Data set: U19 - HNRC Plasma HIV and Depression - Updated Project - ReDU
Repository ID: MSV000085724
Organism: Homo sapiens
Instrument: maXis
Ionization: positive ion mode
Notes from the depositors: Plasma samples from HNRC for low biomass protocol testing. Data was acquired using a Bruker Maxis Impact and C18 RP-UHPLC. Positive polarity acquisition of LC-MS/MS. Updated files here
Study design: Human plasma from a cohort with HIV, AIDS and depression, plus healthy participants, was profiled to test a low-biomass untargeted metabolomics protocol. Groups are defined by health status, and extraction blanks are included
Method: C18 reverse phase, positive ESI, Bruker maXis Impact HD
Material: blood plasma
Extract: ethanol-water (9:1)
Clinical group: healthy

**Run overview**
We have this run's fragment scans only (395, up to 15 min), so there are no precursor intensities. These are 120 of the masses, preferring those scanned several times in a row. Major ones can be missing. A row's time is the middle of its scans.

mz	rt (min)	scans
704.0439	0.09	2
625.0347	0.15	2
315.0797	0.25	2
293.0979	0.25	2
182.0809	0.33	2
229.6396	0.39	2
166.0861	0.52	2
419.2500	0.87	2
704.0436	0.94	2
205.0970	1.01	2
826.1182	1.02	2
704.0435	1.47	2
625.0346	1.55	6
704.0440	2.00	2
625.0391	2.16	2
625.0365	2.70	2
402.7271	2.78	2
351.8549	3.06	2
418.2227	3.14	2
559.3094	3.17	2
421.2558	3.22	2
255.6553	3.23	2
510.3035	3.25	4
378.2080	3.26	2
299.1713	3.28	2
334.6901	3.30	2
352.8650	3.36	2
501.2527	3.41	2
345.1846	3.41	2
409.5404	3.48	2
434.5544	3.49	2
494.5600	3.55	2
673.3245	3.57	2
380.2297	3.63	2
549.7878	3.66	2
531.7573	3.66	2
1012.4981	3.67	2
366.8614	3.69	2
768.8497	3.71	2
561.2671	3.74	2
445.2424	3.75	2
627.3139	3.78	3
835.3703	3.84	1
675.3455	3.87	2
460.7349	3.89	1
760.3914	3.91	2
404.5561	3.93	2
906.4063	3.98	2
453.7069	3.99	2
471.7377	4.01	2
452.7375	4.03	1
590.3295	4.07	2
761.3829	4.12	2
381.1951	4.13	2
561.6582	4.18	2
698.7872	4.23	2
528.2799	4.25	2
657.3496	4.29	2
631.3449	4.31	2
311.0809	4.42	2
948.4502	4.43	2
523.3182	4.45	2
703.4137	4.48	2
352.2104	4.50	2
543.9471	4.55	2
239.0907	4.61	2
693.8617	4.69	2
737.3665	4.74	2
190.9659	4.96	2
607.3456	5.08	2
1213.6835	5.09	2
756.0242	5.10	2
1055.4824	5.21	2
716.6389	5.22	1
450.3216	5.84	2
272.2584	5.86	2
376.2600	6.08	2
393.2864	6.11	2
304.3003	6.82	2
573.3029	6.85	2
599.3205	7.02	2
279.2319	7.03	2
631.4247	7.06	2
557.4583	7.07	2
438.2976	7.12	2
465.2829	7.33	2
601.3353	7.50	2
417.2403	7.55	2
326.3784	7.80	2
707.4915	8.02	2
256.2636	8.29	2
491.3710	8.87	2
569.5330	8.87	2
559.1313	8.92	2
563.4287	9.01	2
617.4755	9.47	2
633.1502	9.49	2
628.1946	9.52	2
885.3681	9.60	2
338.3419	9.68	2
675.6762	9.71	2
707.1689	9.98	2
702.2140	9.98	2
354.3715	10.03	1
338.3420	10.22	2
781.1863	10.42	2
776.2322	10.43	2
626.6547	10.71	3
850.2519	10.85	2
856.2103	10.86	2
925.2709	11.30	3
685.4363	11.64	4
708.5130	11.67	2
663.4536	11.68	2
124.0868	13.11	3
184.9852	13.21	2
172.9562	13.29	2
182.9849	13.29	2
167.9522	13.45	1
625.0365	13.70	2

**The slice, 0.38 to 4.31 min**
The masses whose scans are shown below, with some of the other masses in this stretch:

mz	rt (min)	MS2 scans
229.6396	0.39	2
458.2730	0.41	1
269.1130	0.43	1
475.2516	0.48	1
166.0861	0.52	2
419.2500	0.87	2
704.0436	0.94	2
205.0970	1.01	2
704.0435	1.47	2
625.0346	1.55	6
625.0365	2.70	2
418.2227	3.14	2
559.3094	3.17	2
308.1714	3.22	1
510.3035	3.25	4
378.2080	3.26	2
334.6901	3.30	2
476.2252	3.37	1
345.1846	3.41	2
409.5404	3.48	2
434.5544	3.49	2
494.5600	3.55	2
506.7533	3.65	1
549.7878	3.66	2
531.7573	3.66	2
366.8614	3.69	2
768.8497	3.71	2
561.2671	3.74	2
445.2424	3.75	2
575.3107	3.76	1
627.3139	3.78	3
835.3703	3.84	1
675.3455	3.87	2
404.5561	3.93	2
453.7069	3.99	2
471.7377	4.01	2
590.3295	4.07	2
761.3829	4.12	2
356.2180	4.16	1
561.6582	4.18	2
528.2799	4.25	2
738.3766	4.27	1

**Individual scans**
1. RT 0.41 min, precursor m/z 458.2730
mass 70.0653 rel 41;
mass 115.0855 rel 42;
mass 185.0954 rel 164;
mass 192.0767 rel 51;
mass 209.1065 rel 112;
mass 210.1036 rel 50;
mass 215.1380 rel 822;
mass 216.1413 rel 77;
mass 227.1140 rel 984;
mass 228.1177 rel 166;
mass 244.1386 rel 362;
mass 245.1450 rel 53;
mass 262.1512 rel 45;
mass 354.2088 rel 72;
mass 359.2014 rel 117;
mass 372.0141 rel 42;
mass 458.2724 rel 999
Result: C19H36N7O6+; most likely C19H35N7O6 as [M+H]+. No structure assigned. Likely class: Polypeptides.
Ranked candidates for C19H35N7O6 [M+H]+: CC(C)C(NC(=O)C1CCCN1C(=O)C(CCCNC(=N)N)NC(=O)C(N)CO)C(=O)O (in silico): 20% | other: 80%
Annotated peaks: 458.2724 = C19H36N7O6+ (precursor) | 354.2088 = C11H28N7O6+ loss of C8H8 | 262.1512 = C9H20N5O4+ loss of C10H16N2O2 | 227.1140 = C9H15N4O3+ | 215.1380 = C10H19N2O3+ | 209.1065 = C14H13N2+ | 192.0767 = C9H10N3O2+ | 185.0954 = C13H13O+ | 70.0653 = C4H8N+

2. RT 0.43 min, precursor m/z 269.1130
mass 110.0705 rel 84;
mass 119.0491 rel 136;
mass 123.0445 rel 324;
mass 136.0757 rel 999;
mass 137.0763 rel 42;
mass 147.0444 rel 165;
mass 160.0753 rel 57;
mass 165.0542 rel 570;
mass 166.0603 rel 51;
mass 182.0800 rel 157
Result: Putatively Ser-Tyr (C12H16N2O5, [M+H]+): NC(CO)C(=O)NC(Cc1ccc(O)cc1)C(=O)O.
Annotated peaks: 165.0542 = C9H9O3+ (*C(Cc1ccc(O)cc1)C(=O)O) | 160.0753 = C10H10NO+ loss of C2H7NO4 | 147.0444 = C9H7O2+ loss of C3H10N2O3 | 136.0757 = C8H10NO+ tyrosine immonium | 123.0445 = C7H7O2+ loss of C5H10N2O3 | 119.0491 = C8H7O+ loss of C4H10N2O4

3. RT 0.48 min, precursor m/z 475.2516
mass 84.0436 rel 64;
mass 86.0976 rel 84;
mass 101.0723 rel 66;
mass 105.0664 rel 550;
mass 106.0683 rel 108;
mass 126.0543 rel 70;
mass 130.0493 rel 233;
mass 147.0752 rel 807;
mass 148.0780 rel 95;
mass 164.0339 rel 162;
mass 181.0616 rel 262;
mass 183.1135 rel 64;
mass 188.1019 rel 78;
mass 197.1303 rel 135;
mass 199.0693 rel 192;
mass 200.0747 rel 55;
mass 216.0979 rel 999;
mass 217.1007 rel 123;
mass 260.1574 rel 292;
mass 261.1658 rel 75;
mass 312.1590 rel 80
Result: C19H35N6O8+; most likely C19H34N6O8 as [M+H]+. No structure assigned. Likely class: Polypeptides.
Ranked candidates for C19H34N6O8 [M+H]+: CC(C)CC(NC(=O)C(CCC(N)=O)NC(=O)C(N)CO)C(=O)NC(CCC(N)=O)C(=O)O (in silico): 15% | CCC(C)C(NC(=O)C(CCC(N)=O)NC(=O)C(N)CO)C(=O)NC(CCC(N)=O)C(=O)O (in silico): 6% | other: 79%
Annotated peaks: 261.1658 = C9H21N6O3+ | 216.0979 = C8H14N3O4+ | 188.1019 = C7H14N3O3+ | 183.1135 = C9H15N2O2+ | 164.0339 = C8H6NO3+ | 130.0493 = C5H8NO3+ | 126.0543 = C6H8NO2+ | 105.0664 = C3H9N2O2+ | 84.0436 = C4H6NO+

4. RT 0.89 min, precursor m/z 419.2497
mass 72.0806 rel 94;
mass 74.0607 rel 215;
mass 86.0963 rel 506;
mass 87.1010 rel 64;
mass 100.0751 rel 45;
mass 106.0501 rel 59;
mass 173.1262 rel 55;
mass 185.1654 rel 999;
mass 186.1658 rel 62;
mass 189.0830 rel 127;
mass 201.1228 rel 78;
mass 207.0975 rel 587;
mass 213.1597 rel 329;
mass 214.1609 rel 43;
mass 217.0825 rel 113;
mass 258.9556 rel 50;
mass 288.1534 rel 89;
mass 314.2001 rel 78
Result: C18H35N4O7+; most likely C18H34N4O7 as [M+H]+. No structure assigned.
Annotated peaks: 217.0825 = C8H13N2O5+ | 213.1597 = C11H21N2O2+ | 207.0975 = C7H15N2O5+ | 201.1228 = C9H17N2O3+ | 185.1654 = C10H21N2O+ | 106.0501 = C3H8NO3+ | 100.0751 = C5H10NO+ | 86.0963 = C5H12N+ | 74.0607 = C3H8NO+ | 72.0806 = C4H10N+

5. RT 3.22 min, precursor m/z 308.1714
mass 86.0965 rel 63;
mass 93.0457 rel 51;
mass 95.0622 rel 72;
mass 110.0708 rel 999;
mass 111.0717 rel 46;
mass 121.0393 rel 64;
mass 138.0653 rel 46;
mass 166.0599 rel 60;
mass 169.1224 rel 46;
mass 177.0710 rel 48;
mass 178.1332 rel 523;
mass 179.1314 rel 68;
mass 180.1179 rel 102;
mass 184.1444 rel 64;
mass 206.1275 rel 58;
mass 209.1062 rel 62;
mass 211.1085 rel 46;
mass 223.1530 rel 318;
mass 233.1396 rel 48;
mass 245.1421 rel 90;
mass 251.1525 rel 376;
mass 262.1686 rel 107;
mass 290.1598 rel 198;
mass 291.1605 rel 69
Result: C14H22N5O3+; most likely C14H21N5O3 as [M+H]+. No structure assigned. Likely class: Carboxylic acids and derivatives.
Ranked candidates for C14H21N5O3 [M+H]+: CC(C)CC1NC(=O)CNC(=O)C(Cc2cnc[nH]2)NC1=O (in silico): 11% | CC(C)CC1NC(=O)C(Cc2cnc[nH]2)NC(=O)CNC1=O (in silico): 9% | other: 80%
Annotated peaks: 290.1598 = C14H20N5O2+ loss of H2O | 233.1396 = C12H17N4O+ loss of C2H5NO2 | 211.1085 = C10H15N2O3+ loss of C4H7N3 | 184.1444 = C9H18N3O+ loss of C5H4N2O2 | 178.1332 = C10H16N3+ loss of C4H6N2O3 | 169.1224 = C10H17O2+ loss of C4H5N5O | 138.0653 = C6H8N3O+ loss of C8H14N2O2 | 121.0393 = C6H5N2O+ loss of C8H17N3O2 | 110.0708 = C5H8N3+ loss of C9H14N2O3 | 86.0965 = C5H12N+

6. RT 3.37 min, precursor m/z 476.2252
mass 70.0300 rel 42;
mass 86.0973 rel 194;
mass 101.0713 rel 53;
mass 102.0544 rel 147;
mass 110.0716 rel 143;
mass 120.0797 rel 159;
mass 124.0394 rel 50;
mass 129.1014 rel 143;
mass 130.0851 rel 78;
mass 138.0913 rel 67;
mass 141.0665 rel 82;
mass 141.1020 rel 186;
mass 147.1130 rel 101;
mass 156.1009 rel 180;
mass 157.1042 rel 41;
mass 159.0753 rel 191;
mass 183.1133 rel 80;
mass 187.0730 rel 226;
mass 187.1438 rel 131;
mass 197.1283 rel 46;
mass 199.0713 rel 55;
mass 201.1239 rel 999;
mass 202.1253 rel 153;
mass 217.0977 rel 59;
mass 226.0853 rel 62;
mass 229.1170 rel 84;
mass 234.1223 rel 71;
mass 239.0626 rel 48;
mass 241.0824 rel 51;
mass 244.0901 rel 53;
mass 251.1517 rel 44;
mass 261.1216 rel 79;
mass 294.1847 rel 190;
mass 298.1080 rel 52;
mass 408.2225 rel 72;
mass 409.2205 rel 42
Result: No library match. Formula: undetermined. By mass alone: 147.1130 C6H15N2O2+, 141.1020 C7H13N2O+, 138.0913 C8H12NO+, 102.0544 C4H8NO2+, 101.0713 C4H9N2O+.

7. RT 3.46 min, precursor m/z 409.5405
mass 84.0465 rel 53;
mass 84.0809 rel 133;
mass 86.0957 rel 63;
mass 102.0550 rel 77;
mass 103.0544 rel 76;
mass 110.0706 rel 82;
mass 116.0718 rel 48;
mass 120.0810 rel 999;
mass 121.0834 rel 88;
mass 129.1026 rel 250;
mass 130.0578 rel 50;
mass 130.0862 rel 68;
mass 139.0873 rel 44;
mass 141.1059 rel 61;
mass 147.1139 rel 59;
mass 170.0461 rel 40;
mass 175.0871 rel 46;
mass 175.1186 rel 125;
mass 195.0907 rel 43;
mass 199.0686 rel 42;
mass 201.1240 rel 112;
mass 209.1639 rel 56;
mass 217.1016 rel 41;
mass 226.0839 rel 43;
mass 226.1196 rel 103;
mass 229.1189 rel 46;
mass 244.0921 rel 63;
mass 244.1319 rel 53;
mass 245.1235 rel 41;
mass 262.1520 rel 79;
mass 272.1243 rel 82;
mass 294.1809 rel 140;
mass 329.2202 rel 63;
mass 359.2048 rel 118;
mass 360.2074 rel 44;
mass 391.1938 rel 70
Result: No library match. Formula: undetermined. By mass alone: 130.0862 C6H12NO2+, 129.1026 C6H13N2O+, 120.0810 C8H10N+, 110.0706 C5H8N3+, 103.0544 C8H7+, 102.0550 C4H8NO2+, 86.0957 C5H12N+, 84.0809 C5H10N+.

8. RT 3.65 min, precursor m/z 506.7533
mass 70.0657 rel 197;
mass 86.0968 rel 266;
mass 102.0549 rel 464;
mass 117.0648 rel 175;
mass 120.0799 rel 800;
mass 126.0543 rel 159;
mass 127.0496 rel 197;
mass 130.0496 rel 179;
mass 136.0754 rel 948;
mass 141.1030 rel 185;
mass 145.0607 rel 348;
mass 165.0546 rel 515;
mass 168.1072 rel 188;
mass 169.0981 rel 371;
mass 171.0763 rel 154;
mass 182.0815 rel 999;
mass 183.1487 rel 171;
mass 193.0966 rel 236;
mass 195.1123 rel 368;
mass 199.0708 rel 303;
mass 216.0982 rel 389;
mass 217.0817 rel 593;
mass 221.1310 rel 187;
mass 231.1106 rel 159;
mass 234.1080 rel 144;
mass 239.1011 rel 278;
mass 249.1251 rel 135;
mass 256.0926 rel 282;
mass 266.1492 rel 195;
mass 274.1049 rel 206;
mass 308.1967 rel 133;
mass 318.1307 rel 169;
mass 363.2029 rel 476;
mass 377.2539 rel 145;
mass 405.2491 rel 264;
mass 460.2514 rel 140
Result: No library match. Formula: undetermined. By mass alone: 171.0763 C7H11N2O3+, 145.0607 C5H9N2O3+, 136.0754 C8H10NO+, 130.0496 C5H8NO3+, 127.0496 C5H7N2O2+, 102.0549 C4H8NO2+, 86.0968 C5H12N+, 70.0657 C4H8N+.

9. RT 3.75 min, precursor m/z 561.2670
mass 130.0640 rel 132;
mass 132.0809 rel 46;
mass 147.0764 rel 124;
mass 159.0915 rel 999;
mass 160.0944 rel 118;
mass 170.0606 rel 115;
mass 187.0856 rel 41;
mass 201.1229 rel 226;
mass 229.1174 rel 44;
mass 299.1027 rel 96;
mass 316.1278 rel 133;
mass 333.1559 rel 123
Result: C26H37N6O8+; most likely C26H36N6O8 as [M+H]+. No structure assigned. Likely class: Polypeptides.
Ranked candidates for C26H36N6O8 [M+H]+: CCC(C)C(NC(=O)C(N)CC(=O)O)C(=O)NC(Cc1c[nH]c2ccccc12)C(=O)NC(CCC(N)=O)C(=O)O (in silico): 11% | CC(C)CC(NC(=O)C(N)CC(=O)O)C(=O)NC(Cc1c[nH]c2ccccc12)C(=O)NC(CCC(N)=O)C(=O)O (in silico): 7% | other: 82%
Annotated peaks: 333.1559 = C16H21N4O4+ | 229.1174 = C10H17N2O4+ | 201.1229 = C9H17N2O3+ | 187.0856 = C11H11N2O+ | 170.0606 = C11H8NO+ | 159.0915 = C10H11N2+ | 147.0764 = C5H11N2O3+ | 132.0809 = C9H10N+

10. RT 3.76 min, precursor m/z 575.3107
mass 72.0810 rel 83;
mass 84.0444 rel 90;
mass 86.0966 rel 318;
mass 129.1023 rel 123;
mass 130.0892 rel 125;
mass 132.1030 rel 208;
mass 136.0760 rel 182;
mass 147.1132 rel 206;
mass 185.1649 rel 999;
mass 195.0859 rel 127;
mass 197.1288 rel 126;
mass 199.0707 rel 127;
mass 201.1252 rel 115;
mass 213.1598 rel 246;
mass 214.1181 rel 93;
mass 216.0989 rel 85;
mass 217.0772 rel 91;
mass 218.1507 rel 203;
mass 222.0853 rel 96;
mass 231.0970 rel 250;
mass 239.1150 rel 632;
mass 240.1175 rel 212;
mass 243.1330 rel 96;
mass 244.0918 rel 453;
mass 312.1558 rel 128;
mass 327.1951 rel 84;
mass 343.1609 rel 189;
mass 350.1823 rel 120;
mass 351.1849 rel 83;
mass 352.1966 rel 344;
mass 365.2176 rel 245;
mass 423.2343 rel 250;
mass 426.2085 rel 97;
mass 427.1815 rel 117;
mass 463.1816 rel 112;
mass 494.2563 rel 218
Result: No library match. Formula: undetermined. By mass alone: 147.1132 C6H15N2O2+, 136.0760 C8H10NO+, 129.1023 C6H13N2O+, 86.0966 C5H12N+, 84.0444 C4H6NO+, 72.0810 C4H10N+.

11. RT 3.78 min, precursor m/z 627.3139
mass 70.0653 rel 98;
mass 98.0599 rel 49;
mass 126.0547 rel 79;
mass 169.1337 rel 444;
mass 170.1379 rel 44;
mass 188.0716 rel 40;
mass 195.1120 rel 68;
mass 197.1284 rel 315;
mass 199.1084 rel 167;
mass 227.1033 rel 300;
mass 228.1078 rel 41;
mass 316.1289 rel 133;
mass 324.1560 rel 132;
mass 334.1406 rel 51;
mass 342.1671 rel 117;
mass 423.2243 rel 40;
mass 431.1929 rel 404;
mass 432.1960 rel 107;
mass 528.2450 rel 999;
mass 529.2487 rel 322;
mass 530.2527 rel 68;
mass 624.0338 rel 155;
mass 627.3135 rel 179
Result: C31H43N6O8+; most likely C31H42N6O8 as [M+H]+. No structure assigned. Likely class: Polypeptides.
Ranked candidates for C31H42N6O8 [M+H]+: CC(C)C(N)C(=O)N1CCCC1C(=O)N1CCCC1C(=O)NC(CCC(=O)O)C(=O)NC(Cc1c[nH]c2ccccc12)C(=O)O (in silico): 23% | other: 77%
Annotated peaks: 627.3135 = C31H43N6O8+ (precursor) | 528.2450 = C26H34N5O7+ loss of C5H9NO | 431.1929 = C21H27N4O6+ loss of C10H16N2O2 | 423.2243 = C20H31N4O6+ | 324.1560 = C15H22N3O5+ | 316.1289 = C16H18N3O4+ | 199.1084 = C9H15N2O3+ | 197.1284 = C10H17N2O2+ | 195.1120 = C10H15N2O2+ | 169.1337 = C9H17N2O+ | 126.0547 = C6H8NO2+ | 98.0599 = C5H8NO+ | 70.0653 = C4H8N+

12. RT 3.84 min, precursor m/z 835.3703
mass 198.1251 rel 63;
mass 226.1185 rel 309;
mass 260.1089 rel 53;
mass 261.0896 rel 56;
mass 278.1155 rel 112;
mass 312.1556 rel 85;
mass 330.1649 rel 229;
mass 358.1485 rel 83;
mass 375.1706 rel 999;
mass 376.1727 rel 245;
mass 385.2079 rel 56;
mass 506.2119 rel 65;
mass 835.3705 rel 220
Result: Best ion formula, uncertain: C34H59N8O12S2+.
Annotated peaks: 835.3705 = C34H59N8O12S2+ (precursor) | 330.1649 = C14H24N3O6+ | 226.1185 = C10H16N3O3+

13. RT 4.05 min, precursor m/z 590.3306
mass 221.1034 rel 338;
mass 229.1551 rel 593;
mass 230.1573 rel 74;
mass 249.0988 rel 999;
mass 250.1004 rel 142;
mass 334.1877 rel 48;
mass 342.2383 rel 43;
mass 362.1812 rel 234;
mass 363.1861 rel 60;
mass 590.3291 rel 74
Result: C28H44N7O7+; most likely C28H43N7O7 as [M+H]+. No structure assigned. Likely class: Polypeptides.
Annotated peaks: 590.3291 = C28H44N7O7+ (precursor) | 362.1812 = C17H24N5O4+ | 334.1877 = C16H24N5O3+ | 249.0988 = C11H13N4O3+ | 229.1551 = C11H21N2O3+ | 221.1034 = C10H13N4O2+

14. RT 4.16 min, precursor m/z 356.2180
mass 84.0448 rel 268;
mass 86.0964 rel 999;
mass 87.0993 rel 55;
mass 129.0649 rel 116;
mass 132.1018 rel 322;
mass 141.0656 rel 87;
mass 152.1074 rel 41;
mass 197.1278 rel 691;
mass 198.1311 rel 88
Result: The ion is C17H30N3O5+.
Annotated peaks: 197.1278 = C10H17N2O2+ loss of C7H13NO3 | 152.1074 = C9H14NO+ | 141.0656 = C6H9N2O2+ | 132.1018 = C6H14NO2+ | 129.0649 = C5H9N2O2+ | 86.0964 = C5H12N+ | 84.0448 = C4H6NO+

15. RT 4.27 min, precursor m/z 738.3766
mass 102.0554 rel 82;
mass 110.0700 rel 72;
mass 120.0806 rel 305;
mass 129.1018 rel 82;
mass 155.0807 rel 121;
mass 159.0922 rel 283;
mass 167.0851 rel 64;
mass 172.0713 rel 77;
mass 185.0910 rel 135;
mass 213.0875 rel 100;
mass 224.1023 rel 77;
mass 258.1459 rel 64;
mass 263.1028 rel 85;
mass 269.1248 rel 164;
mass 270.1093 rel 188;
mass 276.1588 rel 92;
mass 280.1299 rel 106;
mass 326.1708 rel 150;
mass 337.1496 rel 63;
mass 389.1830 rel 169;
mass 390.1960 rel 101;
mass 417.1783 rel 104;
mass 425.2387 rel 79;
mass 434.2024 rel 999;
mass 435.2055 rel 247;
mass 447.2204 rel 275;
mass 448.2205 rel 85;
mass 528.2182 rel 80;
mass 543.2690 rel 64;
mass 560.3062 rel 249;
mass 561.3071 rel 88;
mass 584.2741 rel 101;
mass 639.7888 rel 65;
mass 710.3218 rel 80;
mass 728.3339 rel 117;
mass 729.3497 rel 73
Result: Ion C41H49FN7O5+; neutral C41H48FN7O5, RDBE 21; structure open.
Annotated peaks: 584.2741 = C32H36N6O5+• | 434.2024 = C29H25FN3+ | 425.2387 = C29H30FN2+ | 417.1783 = C23H23N5O3+• | 389.1830 = C19H25N4O5+ | 337.1496 = C15H21N4O5+ | 224.1023 = C10H14N3O3+ | 185.0910 = C8H13N2O3+ | 172.0713 = C6H10N3O3+ | 167.0851 = C13H11+ | 155.0807 = C7H11N2O2+ | 129.1018 = C6H13N2O+ | 120.0806 = C8H10N+ | 102.0554 = C4H8NO2+

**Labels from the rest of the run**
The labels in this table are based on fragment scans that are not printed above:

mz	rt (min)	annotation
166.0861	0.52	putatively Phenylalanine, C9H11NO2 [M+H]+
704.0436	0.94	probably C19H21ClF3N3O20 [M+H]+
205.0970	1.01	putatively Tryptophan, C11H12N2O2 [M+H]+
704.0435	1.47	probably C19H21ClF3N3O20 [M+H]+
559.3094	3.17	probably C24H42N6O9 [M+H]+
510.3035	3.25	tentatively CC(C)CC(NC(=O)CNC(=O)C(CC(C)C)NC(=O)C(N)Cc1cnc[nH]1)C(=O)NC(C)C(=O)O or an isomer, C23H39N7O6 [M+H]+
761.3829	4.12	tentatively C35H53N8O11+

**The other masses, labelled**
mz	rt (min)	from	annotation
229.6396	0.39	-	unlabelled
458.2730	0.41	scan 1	probably C19H35N7O6 [M+H]+
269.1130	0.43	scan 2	putatively Ser-Tyr, C12H16N2O5 [M+H]+
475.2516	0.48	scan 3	probably C19H34N6O8 [M+H]+
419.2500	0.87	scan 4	probably C18H34N4O7 [M+H]+
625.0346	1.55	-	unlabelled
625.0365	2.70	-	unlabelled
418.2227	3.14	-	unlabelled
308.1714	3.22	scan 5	probably C14H21N5O3 [M+H]+
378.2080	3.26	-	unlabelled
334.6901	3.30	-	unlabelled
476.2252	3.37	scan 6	unlabelled
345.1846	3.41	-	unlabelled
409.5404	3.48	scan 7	unlabelled
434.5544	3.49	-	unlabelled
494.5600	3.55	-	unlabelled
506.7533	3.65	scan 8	unlabelled
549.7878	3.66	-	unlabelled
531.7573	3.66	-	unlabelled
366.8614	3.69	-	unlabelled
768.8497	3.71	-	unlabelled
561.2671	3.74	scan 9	probably C26H36N6O8 [M+H]+
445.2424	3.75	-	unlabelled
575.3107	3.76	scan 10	unlabelled
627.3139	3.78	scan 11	probably C31H42N6O8 [M+H]+
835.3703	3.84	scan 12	tentatively C34H59N8O12S2+
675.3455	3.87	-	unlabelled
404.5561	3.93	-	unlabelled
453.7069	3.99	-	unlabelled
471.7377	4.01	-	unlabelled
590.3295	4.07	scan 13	probably C28H43N7O7 [M+H]+
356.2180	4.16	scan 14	C17H30N3O5+
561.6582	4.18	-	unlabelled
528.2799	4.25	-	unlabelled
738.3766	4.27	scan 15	C41H49FN7O5+